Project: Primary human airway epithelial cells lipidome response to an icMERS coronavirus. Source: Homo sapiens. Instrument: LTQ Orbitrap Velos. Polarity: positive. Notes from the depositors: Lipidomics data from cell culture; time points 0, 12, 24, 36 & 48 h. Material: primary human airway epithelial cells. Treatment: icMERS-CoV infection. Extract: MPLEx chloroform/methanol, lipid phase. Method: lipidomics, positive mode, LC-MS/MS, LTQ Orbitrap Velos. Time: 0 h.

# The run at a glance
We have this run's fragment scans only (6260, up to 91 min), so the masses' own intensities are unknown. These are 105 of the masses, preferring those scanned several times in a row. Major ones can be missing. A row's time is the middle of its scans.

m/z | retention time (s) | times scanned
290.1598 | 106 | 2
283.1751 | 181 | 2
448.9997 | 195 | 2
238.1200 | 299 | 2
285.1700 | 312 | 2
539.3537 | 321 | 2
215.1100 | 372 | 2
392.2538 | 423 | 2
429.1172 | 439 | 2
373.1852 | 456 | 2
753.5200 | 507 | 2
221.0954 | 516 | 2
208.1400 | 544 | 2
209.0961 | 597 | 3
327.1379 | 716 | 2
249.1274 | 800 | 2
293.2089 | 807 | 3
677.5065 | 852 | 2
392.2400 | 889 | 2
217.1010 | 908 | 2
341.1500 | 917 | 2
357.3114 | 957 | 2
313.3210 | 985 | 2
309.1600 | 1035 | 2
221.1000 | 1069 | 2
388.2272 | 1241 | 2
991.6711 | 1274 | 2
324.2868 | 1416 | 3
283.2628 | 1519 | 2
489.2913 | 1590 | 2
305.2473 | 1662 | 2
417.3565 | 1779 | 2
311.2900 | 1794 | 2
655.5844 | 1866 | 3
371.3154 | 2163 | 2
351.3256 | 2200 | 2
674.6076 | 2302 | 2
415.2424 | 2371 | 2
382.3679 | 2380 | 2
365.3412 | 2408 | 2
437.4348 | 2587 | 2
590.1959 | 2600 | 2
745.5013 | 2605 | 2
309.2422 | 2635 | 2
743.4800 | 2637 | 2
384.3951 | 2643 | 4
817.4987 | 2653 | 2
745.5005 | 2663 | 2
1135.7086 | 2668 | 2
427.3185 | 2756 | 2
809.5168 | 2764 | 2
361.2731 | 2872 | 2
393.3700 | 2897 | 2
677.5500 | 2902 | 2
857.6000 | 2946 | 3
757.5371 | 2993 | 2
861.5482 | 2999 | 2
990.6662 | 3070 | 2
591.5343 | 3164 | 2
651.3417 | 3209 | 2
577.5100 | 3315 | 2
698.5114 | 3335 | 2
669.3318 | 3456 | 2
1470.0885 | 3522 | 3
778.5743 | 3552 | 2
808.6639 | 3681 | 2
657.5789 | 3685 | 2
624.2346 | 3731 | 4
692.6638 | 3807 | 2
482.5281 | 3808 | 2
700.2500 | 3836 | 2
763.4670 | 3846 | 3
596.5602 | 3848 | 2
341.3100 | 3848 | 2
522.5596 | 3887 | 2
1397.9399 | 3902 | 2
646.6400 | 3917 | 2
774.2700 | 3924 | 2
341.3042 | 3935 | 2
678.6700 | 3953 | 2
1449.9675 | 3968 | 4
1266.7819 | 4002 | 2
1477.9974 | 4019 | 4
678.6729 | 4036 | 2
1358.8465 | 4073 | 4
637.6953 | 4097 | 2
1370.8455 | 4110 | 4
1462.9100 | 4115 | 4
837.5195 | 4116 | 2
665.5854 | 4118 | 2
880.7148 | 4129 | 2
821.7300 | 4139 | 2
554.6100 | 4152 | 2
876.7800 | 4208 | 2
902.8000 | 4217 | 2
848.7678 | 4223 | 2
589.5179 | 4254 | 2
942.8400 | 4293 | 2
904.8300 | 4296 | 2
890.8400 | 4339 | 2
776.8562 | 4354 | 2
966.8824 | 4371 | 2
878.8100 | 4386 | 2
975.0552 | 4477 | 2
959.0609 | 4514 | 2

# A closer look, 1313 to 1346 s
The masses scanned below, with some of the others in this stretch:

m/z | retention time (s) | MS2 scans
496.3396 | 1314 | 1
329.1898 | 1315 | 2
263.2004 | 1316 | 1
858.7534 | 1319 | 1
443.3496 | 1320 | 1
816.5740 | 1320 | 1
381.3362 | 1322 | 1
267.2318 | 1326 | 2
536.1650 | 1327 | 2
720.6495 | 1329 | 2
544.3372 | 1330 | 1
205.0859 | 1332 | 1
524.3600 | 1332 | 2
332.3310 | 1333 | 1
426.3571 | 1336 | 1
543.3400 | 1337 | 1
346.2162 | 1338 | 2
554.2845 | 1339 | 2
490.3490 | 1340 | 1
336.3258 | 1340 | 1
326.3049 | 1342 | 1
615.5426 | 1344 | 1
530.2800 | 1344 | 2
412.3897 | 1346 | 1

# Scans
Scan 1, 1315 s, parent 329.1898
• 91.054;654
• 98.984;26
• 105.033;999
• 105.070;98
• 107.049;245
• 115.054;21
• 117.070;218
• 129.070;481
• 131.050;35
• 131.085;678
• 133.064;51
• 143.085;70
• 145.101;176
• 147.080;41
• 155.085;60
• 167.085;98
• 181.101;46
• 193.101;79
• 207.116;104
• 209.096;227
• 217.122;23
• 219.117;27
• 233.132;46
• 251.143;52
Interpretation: Likely formula C24H24O ([M+H]+, ion C24H25O+). Estimated probability 0.94.
Peaks: 91.054 = C7H7+ | 105.033 = C7H5O+ | 105.070 = C8H9+ | 107.049 = C7H7O+ | 117.070 = C9H9+ | 129.070 = C10H9+ | 131.085 = C10H11+ | 133.064 = C9H9O+ | 143.085 = C11H11+ | 145.101 = C11H13+ | 147.080 = C10H11O+ | 155.085 = C12H11+ | 167.085 = C13H11+ | 181.101 = C14H13+ | 193.101 = C15H13+ | 207.116 = C16H15+ | 209.096 = C15H13O+ | 233.132 = C18H17+ (C6H8O lost) | 251.143 = C18H19O+ (C6H6 lost)

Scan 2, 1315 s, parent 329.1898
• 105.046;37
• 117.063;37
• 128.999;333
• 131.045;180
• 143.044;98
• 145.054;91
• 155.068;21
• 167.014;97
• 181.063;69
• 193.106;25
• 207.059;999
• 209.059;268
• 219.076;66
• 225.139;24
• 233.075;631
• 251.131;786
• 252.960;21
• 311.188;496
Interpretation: The ion is C24H25O+. A better scan would help confirm this. Much of the strong signal is not assigned to this ion.

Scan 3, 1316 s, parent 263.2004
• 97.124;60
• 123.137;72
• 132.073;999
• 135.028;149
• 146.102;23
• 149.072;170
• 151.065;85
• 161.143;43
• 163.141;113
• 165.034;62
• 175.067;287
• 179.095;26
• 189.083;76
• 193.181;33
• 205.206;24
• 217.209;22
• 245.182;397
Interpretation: The ion is C17H27O2+. A better scan would help confirm this. Much of the strong signal is not assigned to this ion.

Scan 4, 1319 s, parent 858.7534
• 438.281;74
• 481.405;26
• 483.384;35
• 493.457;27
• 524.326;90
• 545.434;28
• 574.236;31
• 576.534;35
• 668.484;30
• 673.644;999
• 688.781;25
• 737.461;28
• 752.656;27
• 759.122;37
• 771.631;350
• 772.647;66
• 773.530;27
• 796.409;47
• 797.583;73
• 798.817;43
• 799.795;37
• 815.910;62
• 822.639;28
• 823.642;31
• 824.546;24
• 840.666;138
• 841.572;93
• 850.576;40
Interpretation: Tentative composition C54H100NO6+. Estimated probability 0.87.
Peaks: 673.644 = C45H85O3+ | 772.647 = C48H86NO6+ (C6H14 lost)

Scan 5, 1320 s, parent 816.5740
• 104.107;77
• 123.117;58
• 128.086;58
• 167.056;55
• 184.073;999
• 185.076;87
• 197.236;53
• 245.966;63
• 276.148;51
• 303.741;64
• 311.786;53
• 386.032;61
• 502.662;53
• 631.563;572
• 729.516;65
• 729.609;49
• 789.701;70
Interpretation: Lipid: PS 38:2 (C44H82NO10P, [M+H]+).
Peaks: 123.117 = C9H15+ | 631.563 = C41H75O4+

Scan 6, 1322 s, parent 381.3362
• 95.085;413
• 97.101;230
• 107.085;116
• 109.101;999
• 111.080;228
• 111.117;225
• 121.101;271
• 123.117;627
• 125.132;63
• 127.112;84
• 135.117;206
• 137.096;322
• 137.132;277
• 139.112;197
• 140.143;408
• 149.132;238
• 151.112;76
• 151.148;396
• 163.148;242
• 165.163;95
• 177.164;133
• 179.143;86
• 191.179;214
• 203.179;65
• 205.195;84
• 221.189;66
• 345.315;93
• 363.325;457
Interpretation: Likely formula C24H44O3 ([M+H]+, ion C24H45O3+). Estimated probability 0.80.
Peaks: 95.085 = C7H11+ | 97.101 = C7H13+ | 107.085 = C8H11+ | 109.101 = C8H13+ | 111.080 = C7H11O+ | 111.117 = C8H15+ | 121.101 = C9H13+ | 123.117 = C9H15+ | 125.132 = C9H17+ | 127.112 = C8H15O+ | 135.117 = C10H15+ | 137.096 = C9H13O+ | 137.132 = C10H17+ | 139.112 = C9H15O+ | 149.132 = C11H17+ | 151.112 = C10H15O+ | 151.148 = C11H19+ | 163.148 = C12H19+ | 165.163 = C12H21+ | 177.164 = C13H21+ | 179.143 = C12H19O+ | 191.179 = C14H23+ | 203.179 = C15H23+ | 205.195 = C15H25+ | 221.189 = C15H25O+ | 345.315 = C24H41O+ (2 H2O lost) | 363.325 = C24H43O2+ (H2O lost)

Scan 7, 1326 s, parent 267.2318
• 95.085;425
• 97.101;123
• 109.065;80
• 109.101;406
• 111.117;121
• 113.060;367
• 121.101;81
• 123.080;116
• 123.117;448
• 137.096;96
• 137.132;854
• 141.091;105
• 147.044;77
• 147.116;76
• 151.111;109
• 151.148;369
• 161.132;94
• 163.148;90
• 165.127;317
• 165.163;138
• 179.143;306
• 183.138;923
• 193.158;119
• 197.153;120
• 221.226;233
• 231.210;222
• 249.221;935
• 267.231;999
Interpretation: Likely formula C17H30O2 ([M+H]+, ion C17H31O2+). Estimated probability 0.75.
Ranked candidates for C17H30O2 [M+H]+: 4-dodecyl-2-methyl-2H-furan-5-one, CCCCCCCCCCCCC1=CC(C)OC1=O, p=0.22 | Capensifuranone, CCCC(C)CC(C)CC(C)C1OC(=O)C(C)=C1C, p=0.07 | 2-heptyl-4-hexyl-2H-furan-5-one, CCCCCCCC1C=C(CCCCCC)C(=O)O1, p=0.06 | none of these, p=0.65
Peaks: 95.085 = C7H11+ | 97.101 = C7H13+ | 109.065 = C7H9O+ | 109.101 = C8H13+ | 111.117 = C8H15+ | 113.060 = C6H9O2+ | 121.101 = C9H13+ | 123.080 = C8H11O+ | 123.117 = C9H15+ | 137.096 = C9H13O+ | 137.132 = C10H17+ | 141.091 = C8H13O2+ | 151.111 = C10H15O+ | 151.148 = C11H19+ | 163.148 = C12H19+ | 165.127 = C11H17O+ | 165.163 = C12H21+ | 179.143 = C12H19O+ (C5H12O lost) | 183.138 = C11H19O2+ (C6H12 lost) | 193.158 = C13H21O+ (C4H10O lost) | 197.153 = C12H21O2+ (C5H10 lost) | 221.226 = C16H29+ (CH2O2 lost) | 231.210 = C17H27+ (2 H2O lost) | 249.221 = C17H29O+ (H2O lost) | 267.231 = precursor

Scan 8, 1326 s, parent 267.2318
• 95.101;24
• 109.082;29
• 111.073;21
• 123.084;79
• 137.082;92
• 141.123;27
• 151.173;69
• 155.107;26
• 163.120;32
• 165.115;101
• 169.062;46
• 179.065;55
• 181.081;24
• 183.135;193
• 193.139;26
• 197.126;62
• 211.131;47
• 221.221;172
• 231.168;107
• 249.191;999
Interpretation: The ion is C17H31O2+. A better scan would help confirm this. Much of the strong signal is not assigned to this ion.

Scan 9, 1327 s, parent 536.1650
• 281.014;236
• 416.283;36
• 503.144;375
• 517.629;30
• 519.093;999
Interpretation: Reads as siloxane background ion. A better scan would help confirm this. Estimated probability 0.93.

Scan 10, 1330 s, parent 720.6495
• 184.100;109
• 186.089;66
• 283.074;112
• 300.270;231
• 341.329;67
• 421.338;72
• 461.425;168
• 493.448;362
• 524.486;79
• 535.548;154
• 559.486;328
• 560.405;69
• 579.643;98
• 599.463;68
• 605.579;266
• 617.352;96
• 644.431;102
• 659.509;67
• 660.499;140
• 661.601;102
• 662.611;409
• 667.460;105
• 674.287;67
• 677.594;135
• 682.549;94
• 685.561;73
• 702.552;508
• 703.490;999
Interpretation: Tentative composition C45H86NO5+.

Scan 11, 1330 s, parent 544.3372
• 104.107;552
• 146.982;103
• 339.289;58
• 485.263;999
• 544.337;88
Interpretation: Likely the lipid LPC 20:4 (C28H50NO7P, [M+H]+). Estimated probability 0.87.
Peaks: 104.107 = C5H14NO+ | 339.289 = C21H39O3+ | 485.263 = C25H42O7P+ (C3H9N lost) | 544.337 = precursor

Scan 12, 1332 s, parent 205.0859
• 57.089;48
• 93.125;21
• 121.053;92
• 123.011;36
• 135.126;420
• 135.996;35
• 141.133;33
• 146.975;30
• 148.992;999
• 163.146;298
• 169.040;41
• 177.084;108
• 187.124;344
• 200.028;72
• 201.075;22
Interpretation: The ion is C12H13O3+. A better scan would help confirm this. Much of the strong signal is not assigned to this ion.

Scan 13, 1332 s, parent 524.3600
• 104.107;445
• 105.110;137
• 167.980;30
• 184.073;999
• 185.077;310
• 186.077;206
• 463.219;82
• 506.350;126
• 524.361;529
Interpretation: Tentative composition C26H53NO7P+. What was isolated is the M+2 isotope of that ion. Estimated probability 0.58.

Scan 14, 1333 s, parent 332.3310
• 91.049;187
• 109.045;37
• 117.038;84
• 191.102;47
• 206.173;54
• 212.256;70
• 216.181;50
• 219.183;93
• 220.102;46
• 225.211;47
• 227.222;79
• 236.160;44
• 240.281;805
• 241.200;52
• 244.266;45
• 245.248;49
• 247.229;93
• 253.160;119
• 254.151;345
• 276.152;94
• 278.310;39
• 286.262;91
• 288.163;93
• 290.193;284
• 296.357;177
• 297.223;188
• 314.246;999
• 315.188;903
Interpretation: Tentative composition C23H42N+.

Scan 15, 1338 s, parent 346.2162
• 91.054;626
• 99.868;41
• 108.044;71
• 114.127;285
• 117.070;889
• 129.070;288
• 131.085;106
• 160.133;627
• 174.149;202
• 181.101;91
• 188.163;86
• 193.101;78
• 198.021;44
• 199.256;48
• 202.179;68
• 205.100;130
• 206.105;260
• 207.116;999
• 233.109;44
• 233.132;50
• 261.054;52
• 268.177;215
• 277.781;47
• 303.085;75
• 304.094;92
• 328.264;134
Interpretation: Fragments with one fitting formula: 131.085 C10H11+, 129.070 C10H9+, 117.070 C9H9+, 114.127 C7H16N+, 91.054 C7H7+. Formula candidates: C16H32N3O3S+, score 0.10.

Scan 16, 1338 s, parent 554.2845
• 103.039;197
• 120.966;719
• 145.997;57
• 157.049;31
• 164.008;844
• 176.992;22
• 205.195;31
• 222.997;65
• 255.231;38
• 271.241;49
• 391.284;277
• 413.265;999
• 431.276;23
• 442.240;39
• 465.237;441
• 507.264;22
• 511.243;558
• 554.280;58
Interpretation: Likely formula C26H46NO8P ([M+Na]+, ion C26H46NNaO8P+). Estimated probability 0.80.
Peaks: 103.039 = C4H7O3+ | 145.997 = C2H6NNaO3P+ | 164.008 = C2H8NNaO4P+ | 222.997 = C4H9NaO7P+ | 271.241 = C20H31+ | 413.265 = C24H38NaO4+ | 511.243 = C24H41NaO8P+ (C2H5N lost) | 554.280 = precursor

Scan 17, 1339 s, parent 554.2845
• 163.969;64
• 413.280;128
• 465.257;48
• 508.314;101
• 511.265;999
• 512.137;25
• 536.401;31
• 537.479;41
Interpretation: Tentative composition C26H46NNaO8P+.
Peaks: 465.257 = C20H43NaO8P+ (C6H3N lost) | 511.265 = C24H43NNaO7P+•

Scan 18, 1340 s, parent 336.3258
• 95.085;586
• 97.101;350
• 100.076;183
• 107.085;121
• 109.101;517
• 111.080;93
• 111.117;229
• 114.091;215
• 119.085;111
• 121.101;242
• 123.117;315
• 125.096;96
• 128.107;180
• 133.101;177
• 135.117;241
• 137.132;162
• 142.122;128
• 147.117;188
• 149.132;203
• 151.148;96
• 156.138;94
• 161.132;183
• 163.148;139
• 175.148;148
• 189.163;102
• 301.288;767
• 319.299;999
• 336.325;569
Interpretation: Tentatively the lipid FA 22:2 amide (C22H41NO, [M+H]+). Estimated probability 0.80.
Peaks: 95.085 = C7H11+ | 97.101 = C7H13+ | 100.076 = C5H10NO+ | 107.085 = C8H11+ | 109.101 = C8H13+ | 111.080 = C7H11O+ | 111.117 = C8H15+ | 114.091 = C6H12NO+ | 119.085 = C9H11+ | 121.101 = C9H13+ | 123.117 = C9H15+ | 125.096 = C8H13O+ | 128.107 = C7H14NO+ | 133.101 = C10H13+ | 135.117 = C10H15+ | 137.132 = C10H17+ | 142.122 = C8H16NO+ | 147.117 = C11H15+ | 149.132 = C11H17+ | 151.148 = C11H19+ | 156.138 = C9H18NO+ | 161.132 = C12H17+ | 163.148 = C12H19+ | 175.148 = C13H19+ | 301.288 = C22H37+ (H2O + NH3 lost) | 319.299 = C22H39O+ (NH3 lost) | 336.325 = precursor

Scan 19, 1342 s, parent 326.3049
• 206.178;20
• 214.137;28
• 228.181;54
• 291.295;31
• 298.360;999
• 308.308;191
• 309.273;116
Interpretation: Tentative composition C20H40NO2+. Much of the strong signal is not assigned to this ion.

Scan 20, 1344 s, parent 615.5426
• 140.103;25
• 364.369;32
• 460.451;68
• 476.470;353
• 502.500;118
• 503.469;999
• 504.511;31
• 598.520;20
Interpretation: Formula candidates: C39H71N2O3+, score 0.46.

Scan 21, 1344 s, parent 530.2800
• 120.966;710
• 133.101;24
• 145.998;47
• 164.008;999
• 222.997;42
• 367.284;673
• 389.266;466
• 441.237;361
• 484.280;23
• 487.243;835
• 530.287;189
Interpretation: Likely formula C24H46NO8P ([M+Na]+, ion C24H46NNaO8P+). Estimated probability 0.97. Class: Glycerophospholipids.
Ranked candidates for C24H46NO8P [M+Na]+: CCCCCCCCC=CCCCCCCCC(=O)OCC(COP(=O)(O)OCCN)OC=O (in silico), p=0.07 | CCCCCCCCC=CCCCCCCCC(=O)OC(COC=O)COP(=O)(O)OCCN (in silico), p=0.05 | none of these, p=0.88
Peaks: 145.998 = C2H6NNaO3P+ | 164.008 = C2H8NNaO4P+ | 222.997 = C4H9NaO7P+ | 389.266 = C22H38NaO4+ | 487.243 = C22H41NaO8P+ (C2H5N lost) | 530.287 = precursor

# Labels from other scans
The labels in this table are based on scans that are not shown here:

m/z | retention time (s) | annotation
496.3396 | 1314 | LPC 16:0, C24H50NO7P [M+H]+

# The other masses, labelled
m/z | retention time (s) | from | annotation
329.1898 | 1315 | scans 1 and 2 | probably C24H24O [M+H]+
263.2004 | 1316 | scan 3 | probably C17H27O2+ (the spectrum may be mixed)
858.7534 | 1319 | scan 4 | tentatively C54H100NO6+
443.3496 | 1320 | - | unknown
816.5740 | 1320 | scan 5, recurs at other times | PS 38:2, C44H82NO10P [M+H]+ (perhaps background, or a peak's tail)
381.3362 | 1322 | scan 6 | probably C24H44O3 [M+H]+
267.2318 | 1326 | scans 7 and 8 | probably C17H30O2 [M+H]+
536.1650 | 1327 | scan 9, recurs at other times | probably a siloxane background ion (perhaps background, or a peak's tail)
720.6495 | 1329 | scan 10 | tentatively C45H86NO5+
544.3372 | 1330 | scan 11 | likely LPC 20:4, C28H50NO7P [M+H]+
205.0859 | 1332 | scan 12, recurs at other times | probably C12H13O3+ (the spectrum may be mixed) (perhaps background, or a peak's tail)
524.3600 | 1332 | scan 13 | perhaps an isotope peak of C26H53NO7P+
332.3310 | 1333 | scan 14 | tentatively C23H42N+
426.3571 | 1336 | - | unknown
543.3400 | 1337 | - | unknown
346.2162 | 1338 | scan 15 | unknown
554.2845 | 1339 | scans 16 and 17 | probably C26H46NO8P [M+Na]+
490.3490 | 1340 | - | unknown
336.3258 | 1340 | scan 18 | tentatively FA 22:2 amide, C22H41NO [M+H]+, usually a lab contaminant
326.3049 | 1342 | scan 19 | tentatively C20H40NO2+ (the spectrum may be mixed)
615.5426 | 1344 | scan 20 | unknown
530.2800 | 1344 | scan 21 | probably C24H46NO8P [M+Na]+
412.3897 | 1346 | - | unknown